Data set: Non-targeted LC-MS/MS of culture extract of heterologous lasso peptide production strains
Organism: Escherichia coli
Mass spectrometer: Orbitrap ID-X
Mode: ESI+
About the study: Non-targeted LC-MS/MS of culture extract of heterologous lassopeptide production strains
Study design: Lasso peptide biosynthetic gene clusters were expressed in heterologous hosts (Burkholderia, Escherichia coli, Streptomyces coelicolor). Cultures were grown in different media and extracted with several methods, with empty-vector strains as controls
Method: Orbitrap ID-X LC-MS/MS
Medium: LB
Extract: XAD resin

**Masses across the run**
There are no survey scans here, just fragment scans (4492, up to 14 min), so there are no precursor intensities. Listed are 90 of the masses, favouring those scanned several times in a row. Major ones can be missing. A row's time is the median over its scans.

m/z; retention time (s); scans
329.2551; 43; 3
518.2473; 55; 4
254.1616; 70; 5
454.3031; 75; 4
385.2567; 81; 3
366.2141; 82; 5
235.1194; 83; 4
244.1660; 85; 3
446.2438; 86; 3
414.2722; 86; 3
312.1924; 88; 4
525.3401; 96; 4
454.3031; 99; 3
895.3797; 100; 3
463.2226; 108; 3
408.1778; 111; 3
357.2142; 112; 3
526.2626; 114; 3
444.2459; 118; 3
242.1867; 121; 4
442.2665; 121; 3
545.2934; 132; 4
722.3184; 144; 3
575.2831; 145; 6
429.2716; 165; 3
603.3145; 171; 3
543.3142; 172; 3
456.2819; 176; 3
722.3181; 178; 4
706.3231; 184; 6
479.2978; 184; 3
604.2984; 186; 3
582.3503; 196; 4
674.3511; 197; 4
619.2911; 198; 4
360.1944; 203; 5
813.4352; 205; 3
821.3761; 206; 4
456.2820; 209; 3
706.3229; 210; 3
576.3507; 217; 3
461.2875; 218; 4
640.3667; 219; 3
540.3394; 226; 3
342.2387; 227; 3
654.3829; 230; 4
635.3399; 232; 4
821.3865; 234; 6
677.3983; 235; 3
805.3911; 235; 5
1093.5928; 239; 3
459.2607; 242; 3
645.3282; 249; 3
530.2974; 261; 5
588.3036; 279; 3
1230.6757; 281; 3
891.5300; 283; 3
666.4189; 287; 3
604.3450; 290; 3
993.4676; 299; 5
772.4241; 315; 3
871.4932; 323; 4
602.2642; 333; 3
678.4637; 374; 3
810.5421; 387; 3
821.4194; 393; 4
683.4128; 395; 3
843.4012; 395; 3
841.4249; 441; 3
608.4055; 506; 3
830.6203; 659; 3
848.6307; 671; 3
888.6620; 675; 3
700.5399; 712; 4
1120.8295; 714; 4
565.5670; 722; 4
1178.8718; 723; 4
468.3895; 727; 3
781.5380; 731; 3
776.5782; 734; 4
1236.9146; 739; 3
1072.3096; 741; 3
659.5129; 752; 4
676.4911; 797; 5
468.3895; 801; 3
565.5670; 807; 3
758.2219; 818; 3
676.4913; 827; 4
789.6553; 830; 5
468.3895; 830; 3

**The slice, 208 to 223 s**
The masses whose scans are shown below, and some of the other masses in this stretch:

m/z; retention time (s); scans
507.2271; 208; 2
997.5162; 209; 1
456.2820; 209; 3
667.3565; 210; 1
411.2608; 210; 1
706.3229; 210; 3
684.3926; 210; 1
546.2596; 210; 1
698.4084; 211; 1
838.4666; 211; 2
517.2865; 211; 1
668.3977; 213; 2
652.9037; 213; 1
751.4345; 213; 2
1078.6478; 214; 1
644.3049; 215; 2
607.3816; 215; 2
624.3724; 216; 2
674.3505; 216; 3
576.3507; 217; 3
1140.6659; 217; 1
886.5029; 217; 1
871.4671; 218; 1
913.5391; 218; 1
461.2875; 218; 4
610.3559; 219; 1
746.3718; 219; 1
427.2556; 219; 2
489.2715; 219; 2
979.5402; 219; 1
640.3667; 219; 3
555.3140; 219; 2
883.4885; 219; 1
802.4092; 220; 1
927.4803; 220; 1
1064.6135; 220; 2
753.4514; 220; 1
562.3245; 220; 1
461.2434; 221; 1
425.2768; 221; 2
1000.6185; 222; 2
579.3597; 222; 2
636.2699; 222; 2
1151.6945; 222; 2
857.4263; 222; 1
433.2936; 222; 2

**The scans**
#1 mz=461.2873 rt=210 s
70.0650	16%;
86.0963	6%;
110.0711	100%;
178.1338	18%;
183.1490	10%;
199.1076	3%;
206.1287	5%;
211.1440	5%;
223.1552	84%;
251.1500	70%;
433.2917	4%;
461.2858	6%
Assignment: Best ion formula, uncertain: C23H37N6O4+. Another ion of the same compound would help confirm this. Confidence 0.84.
Fragment ions: 70.0650 C4H8N+; 86.0963 C5H12N+; 110.0711 C5H8N3+; 178.1338 C10H16N3+; 183.1490 C10H19N2O+; 206.1287 C11H16N3O+; 211.1440 C11H19N2O2+; 223.1552 C11H19N4O+; 251.1500 C12H19N4O2+; 461.2858 C23H37N6O4+ precursor

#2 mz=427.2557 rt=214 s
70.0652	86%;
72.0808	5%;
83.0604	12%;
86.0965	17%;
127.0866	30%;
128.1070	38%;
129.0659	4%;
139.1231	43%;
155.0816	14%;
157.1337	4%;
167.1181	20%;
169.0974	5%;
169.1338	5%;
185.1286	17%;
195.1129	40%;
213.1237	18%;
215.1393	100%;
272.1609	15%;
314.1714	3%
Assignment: C20H35N4O6+; most likely C20H34N4O6 as [M+H]+. No structure assigned. Confidence 0.89. Class: Polypeptides.
Fragment ions: 70.0652 C4H8N+; 72.0808 C4H10N+; 83.0604 C4H7N2+; 86.0965 C5H12N+; 127.0866 C6H11N2O+; 128.1070 C7H14NO+; 129.0659 C5H9N2O2+; 139.1231 C8H15N2+; 155.0816 C7H11N2O2+; 167.1181 C9H15N2O+; 169.0974 C8H13N2O2+; 169.1338 C9H17N2O+; 185.1286 C9H17N2O2+; 195.1129 C10H15N2O2+; 213.1237 C10H17N2O3+; 215.1393 C10H19N2O3+; 272.1609 C12H22N3O4+
Candidates for C20H34N4O6 [M+H]+, with the chance of each: CC(=O)NC(CC(C)C)C(=O)NCC(=O)N1CCCC1C(=O)NC(C(=O)O)C(C)C (in silico) 12%; something else 88%

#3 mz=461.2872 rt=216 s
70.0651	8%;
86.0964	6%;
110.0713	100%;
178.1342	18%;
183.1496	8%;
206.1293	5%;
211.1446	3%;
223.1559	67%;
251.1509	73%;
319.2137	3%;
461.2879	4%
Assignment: Best ion formula, uncertain: C23H37N6O4+. Another ion of the same compound would help confirm this. Confidence 0.75.
Fragment ions: 70.0651 C4H8N+; 86.0964 C5H12N+; 110.0713 C5H8N3+; 178.1342 C10H16N3+; 183.1496 C10H19N2O+; 206.1293 C11H16N3O+; 223.1559 C11H19N4O+; 251.1509 C12H19N4O2+; 461.2879 C23H37N6O4+ precursor

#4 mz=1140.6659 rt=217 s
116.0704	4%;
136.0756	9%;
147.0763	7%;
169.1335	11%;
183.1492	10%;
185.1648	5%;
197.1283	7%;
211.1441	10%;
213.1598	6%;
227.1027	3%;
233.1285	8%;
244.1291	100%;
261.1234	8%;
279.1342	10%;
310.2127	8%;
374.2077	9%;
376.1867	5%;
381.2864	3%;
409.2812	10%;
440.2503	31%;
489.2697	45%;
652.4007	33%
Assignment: Small ions: 169.1335 C9H17N2O+, 147.0763 C5H11N2O3+, 136.0756 C8H10NO+.

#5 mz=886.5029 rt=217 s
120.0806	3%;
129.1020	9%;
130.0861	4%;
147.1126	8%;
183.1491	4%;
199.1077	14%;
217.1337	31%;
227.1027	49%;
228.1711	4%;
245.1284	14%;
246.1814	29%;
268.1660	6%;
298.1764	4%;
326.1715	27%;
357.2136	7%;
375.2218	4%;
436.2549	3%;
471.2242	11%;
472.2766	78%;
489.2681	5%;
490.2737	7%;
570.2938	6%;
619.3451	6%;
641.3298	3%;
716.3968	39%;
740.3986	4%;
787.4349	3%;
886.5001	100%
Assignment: Small ions: 147.1126 C6H15N2O2+, 129.1020 C6H13N2O+.

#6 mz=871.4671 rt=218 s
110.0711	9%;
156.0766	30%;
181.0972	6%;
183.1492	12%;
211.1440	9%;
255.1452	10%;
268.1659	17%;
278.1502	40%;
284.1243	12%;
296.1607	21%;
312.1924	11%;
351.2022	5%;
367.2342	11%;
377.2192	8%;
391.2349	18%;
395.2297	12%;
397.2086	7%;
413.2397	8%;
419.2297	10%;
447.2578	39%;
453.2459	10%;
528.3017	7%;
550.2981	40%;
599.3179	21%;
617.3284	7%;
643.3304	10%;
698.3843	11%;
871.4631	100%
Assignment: Small ions: 156.0766 C6H10N3O2+, 110.0711 C5H8N3+. Often a marker: 110.0711 (histidine immonium); isomers are possible.

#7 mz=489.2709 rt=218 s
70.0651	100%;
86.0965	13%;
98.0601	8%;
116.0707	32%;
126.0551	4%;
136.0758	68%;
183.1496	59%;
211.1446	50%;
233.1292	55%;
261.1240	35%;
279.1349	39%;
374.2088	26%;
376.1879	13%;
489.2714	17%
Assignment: [M+H]+ of C25H36N4O6; a weak lead is CC(C)CC(N)C(=O)N1CCCC1C(=O)NC(Cc1ccc(O)cc1)C(=O)N1CCCC1C(=O)O or something close to it. Confidence 0.51.
Fragment ions: 70.0651 C4H8N+; 86.0965 C5H12N+; 98.0601 C5H8NO+; 116.0707 C5H10NO2+; 136.0758 C8H10NO+; 183.1496 C10H19N2O+; 211.1446 C11H19N2O2+; 233.1292 C13H17N2O2+; 261.1240 C14H17N2O3+; 279.1349 C14H19N2O4+; 489.2714 C25H37N4O6+ precursor
Candidates for C25H36N4O6 [M+H]+, with the chance of each: CC(C)CC(N)C(=O)N1CCCC1C(=O)NC(Cc1ccc(O)cc1)C(=O)N1CCCC1C(=O)O 11%; something else 89%

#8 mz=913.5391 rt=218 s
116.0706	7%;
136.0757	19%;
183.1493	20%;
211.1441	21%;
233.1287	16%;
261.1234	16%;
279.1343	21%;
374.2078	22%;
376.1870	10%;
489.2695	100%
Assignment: Small ions: 136.0757 C8H10NO+, 116.0706 C5H10NO2+. Often a marker: 136.0757 (tyrosine immonium); isomers are possible.

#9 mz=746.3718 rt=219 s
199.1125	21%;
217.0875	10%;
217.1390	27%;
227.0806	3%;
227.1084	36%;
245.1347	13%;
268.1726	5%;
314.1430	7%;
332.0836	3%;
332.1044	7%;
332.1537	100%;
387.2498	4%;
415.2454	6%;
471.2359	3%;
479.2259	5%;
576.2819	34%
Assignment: Best ion formula, uncertain: C35H52N7O11+. Confidence 0.51.
Fragment ions: 199.1125 C14H15O+; 245.1347 C8H17N6O3+; 268.1726 C7H22N7O4+; 332.1044 C7H18N5O10+; 576.2819 C30H42NO10+

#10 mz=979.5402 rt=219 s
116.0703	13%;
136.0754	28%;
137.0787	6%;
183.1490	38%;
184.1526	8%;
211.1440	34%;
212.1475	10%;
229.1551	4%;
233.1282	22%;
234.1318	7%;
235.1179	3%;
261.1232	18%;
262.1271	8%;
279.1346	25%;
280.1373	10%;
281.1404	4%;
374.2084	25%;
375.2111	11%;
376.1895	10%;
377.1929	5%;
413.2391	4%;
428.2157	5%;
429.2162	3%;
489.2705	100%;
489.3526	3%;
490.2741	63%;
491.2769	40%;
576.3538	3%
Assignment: Best ion formula, uncertain: C50H73N8O12+. What was isolated is the M+2 isotope of that ion. Confidence 0.52.

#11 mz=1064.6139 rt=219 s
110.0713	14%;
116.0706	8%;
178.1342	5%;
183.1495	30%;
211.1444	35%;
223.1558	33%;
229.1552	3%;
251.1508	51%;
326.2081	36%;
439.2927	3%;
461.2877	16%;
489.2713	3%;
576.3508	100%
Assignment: Small ions: 116.0706 C5H10NO2+, 110.0713 C5H8N3+.

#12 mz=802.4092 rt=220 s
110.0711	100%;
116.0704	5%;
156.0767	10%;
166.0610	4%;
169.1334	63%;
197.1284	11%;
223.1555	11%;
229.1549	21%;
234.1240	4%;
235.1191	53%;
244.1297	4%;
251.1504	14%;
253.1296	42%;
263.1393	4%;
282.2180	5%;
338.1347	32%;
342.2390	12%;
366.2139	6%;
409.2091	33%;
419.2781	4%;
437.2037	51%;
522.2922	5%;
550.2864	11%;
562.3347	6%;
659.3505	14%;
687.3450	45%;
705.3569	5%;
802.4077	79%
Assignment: C37H56N9O11+; most likely C37H55N9O11 as [M+H]+. No structure assigned. Confidence 0.87.
Fragment ions: 110.0711 C5H8N3+; 116.0704 C5H10NO2+; 156.0767 C6H10N3O2+; 169.1334 C9H17N2O+; 197.1284 C10H17N2O2+; 223.1555 C11H19N4O+; 229.1549 C11H21N2O3+; 234.1240 C12H16N3O2+; 235.1191 C11H15N4O2+; 251.1504 C12H19N4O2+; 253.1296 C11H17N4O3+; 263.1393 C14H19N2O3+; 282.2180 C15H28N3O2+; 659.3505 C31H47N8O8+; 687.3450 C32H47N8O9+; 705.3569 C32H49N8O10+ loss of C5H7NO; 802.4077 C37H56N9O11+ precursor

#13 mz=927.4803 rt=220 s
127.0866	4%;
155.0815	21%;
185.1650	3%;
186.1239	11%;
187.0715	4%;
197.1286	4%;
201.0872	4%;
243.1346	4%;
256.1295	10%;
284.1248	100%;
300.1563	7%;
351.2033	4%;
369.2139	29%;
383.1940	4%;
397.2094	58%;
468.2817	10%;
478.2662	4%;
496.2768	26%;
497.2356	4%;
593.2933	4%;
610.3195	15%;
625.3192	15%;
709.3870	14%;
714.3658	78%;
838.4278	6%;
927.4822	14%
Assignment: Best ion formula, uncertain: C40H67N10O15+. Confidence 0.65.
Fragment ions: 127.0866 C6H11N2O+; 155.0815 C7H11N2O2+; 186.1239 C8H16N3O2+; 201.0872 C8H13N2O4+; 838.4278 C37H60N9O13+ loss of C3H7NO2; 927.4822 C40H67N10O15+ precursor

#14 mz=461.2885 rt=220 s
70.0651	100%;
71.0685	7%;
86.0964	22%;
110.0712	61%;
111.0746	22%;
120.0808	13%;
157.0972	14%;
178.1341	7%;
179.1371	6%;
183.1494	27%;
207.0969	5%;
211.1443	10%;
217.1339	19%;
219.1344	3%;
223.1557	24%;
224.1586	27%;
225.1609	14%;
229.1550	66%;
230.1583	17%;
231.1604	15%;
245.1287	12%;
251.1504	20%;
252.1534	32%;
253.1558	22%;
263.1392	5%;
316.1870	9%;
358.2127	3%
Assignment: Small ions: 157.0972 C7H13N2O2+, 120.0808 C8H10N+, 110.0712 C5H8N3+, 86.0964 C5H12N+, 70.0651 C4H8N+. Often a marker: 110.0712 (histidine immonium), 86.0964 (leucine or isoleucine immonium), 70.0651 (proline immonium); isomers are possible.

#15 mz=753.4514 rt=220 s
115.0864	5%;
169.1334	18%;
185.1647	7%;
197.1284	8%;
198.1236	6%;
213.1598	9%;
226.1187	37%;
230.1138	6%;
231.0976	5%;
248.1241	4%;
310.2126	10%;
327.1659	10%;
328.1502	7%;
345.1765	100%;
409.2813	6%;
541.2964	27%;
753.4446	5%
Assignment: C35H61N8O10+; most likely C35H60N8O10 as [M+H]+. No structure assigned. Confidence 0.81.
Fragment ions: 115.0864 C5H11N2O+; 169.1334 C9H17N2O+; 185.1647 C10H21N2O+; 197.1284 C10H17N2O2+; 198.1236 C9H16N3O2+; 213.1598 C11H21N2O2+; 226.1187 C10H16N3O3+; 230.1138 C9H16N3O4+; 231.0976 C9H15N2O5+; 310.2126 C16H28N3O3+; 328.1502 C14H22N3O6+; 541.2964 C24H41N6O8+; 753.4446 C35H61N8O10+ precursor
Candidates for C35H60N8O10 [M+H]+, with the chance of each: CC(C)CC(NC(=O)C(N)C(C)C)C(=O)N1CCCC1C(=O)NC(C(=O)N1CCCC1C(=O)NC(CCC(N)=O)C(=O)NC(C(=O)O)C(C)O)C(C)C (in silico) 6%; CCC(C)C(NC(=O)C(N)C(C)C)C(=O)N1CCCC1C(=O)NC(C(=O)N1CCCC1C(=O)NC(CCC(N)=O)C(=O)NC(C(=O)O)C(C)O)C(C)C (in silico) 4%; something else 90%

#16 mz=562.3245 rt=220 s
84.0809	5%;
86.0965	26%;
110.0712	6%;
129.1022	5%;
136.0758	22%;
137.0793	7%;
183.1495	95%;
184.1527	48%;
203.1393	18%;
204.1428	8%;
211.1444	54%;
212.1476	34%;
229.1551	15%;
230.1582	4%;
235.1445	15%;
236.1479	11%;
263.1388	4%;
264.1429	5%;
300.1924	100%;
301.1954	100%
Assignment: C26H45N5NaO7+; most likely C26H45N5O7 as [M+Na]+. No structure assigned. Another ion of the same compound would help confirm this. Confidence 0.74.
Fragment ions: 84.0809 C5H10N+; 86.0965 C5H12N+; 110.0712 C5H8N3+; 129.1022 C6H13N2O+; 136.0758 C8H10NO+; 183.1495 C10H19N2O+; 184.1527 C6H19N5Na+; 203.1393 C9H19N2O3+; 211.1444 C11H19N2O2+; 212.1476 C7H19N5NaO+; 229.1551 C11H21N2O3+; 235.1445 C13H19N2O2+; 236.1479 C9H19N5NaO+; 263.1388 C14H19N2O3+; 264.1429 C10H19N5NaO2+; 301.1954 C23H25+

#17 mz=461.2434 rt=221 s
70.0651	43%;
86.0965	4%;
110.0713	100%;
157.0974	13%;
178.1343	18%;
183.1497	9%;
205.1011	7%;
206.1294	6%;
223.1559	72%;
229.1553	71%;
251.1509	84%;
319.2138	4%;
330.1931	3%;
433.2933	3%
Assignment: Small ions: 157.0974 C7H13N2O2+, 110.0713 C5H8N3+, 70.0651 C4H8N+. Often a marker: 110.0713 (histidine immonium), 70.0651 (proline immonium); isomers are possible. Formula candidates: C20H37N4O6S+, score 0.15.

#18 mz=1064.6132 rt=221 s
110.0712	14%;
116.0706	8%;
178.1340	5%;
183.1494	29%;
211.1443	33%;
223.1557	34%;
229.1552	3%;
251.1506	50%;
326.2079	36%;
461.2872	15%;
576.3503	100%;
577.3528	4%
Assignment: Small ions: 116.0706 C5H10NO2+, 110.0712 C5H8N3+.

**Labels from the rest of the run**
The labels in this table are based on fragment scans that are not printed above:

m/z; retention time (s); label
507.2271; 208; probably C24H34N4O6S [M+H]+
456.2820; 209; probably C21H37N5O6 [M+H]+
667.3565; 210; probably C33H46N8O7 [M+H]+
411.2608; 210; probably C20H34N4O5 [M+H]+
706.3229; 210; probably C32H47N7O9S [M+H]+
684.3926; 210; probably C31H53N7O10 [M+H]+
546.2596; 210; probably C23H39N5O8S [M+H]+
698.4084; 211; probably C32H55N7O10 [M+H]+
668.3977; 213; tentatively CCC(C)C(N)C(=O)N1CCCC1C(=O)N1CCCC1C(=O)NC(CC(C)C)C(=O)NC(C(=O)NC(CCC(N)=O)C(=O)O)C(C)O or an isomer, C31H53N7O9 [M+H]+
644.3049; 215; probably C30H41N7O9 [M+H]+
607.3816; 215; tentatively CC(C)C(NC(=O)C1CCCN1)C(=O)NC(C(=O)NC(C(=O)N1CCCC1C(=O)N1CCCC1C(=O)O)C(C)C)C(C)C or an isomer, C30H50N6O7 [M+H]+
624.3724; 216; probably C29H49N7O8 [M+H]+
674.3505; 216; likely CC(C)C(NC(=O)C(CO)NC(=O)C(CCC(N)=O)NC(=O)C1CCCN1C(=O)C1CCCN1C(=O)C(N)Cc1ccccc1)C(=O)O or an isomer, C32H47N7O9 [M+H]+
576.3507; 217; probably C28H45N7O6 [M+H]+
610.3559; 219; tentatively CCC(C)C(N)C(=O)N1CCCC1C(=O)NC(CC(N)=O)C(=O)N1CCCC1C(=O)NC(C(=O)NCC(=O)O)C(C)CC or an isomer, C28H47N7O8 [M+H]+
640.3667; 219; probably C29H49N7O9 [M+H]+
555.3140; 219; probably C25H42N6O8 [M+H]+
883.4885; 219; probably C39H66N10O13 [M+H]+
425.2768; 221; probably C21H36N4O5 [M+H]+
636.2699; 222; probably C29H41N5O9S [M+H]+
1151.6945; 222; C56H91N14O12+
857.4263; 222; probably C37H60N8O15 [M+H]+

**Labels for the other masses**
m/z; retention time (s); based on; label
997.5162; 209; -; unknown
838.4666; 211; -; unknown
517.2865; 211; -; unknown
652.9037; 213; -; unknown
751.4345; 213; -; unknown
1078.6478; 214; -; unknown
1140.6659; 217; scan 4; unknown
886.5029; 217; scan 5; unknown
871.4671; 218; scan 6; unknown
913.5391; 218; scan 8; unknown
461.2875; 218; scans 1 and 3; tentatively C23H37N6O4+
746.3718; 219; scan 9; tentatively C35H52N7O11+
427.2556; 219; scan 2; probably C20H34N4O6 [M+H]+
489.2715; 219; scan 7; tentatively CC(C)CC(N)C(=O)N1CCCC1C(=O)NC(Cc1ccc(O)cc1)C(=O)N1CCCC1C(=O)O or an isomer, C25H36N4O6 [M+H]+
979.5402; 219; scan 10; perhaps an isotope peak of C50H73N8O12+
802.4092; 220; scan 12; probably C37H55N9O11 [M+H]+
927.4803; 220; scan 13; tentatively C40H67N10O15+
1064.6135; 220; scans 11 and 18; unknown
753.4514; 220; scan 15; probably C35H60N8O10 [M+H]+
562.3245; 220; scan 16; probably C26H45N5O7 [M+Na]+
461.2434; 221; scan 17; unknown
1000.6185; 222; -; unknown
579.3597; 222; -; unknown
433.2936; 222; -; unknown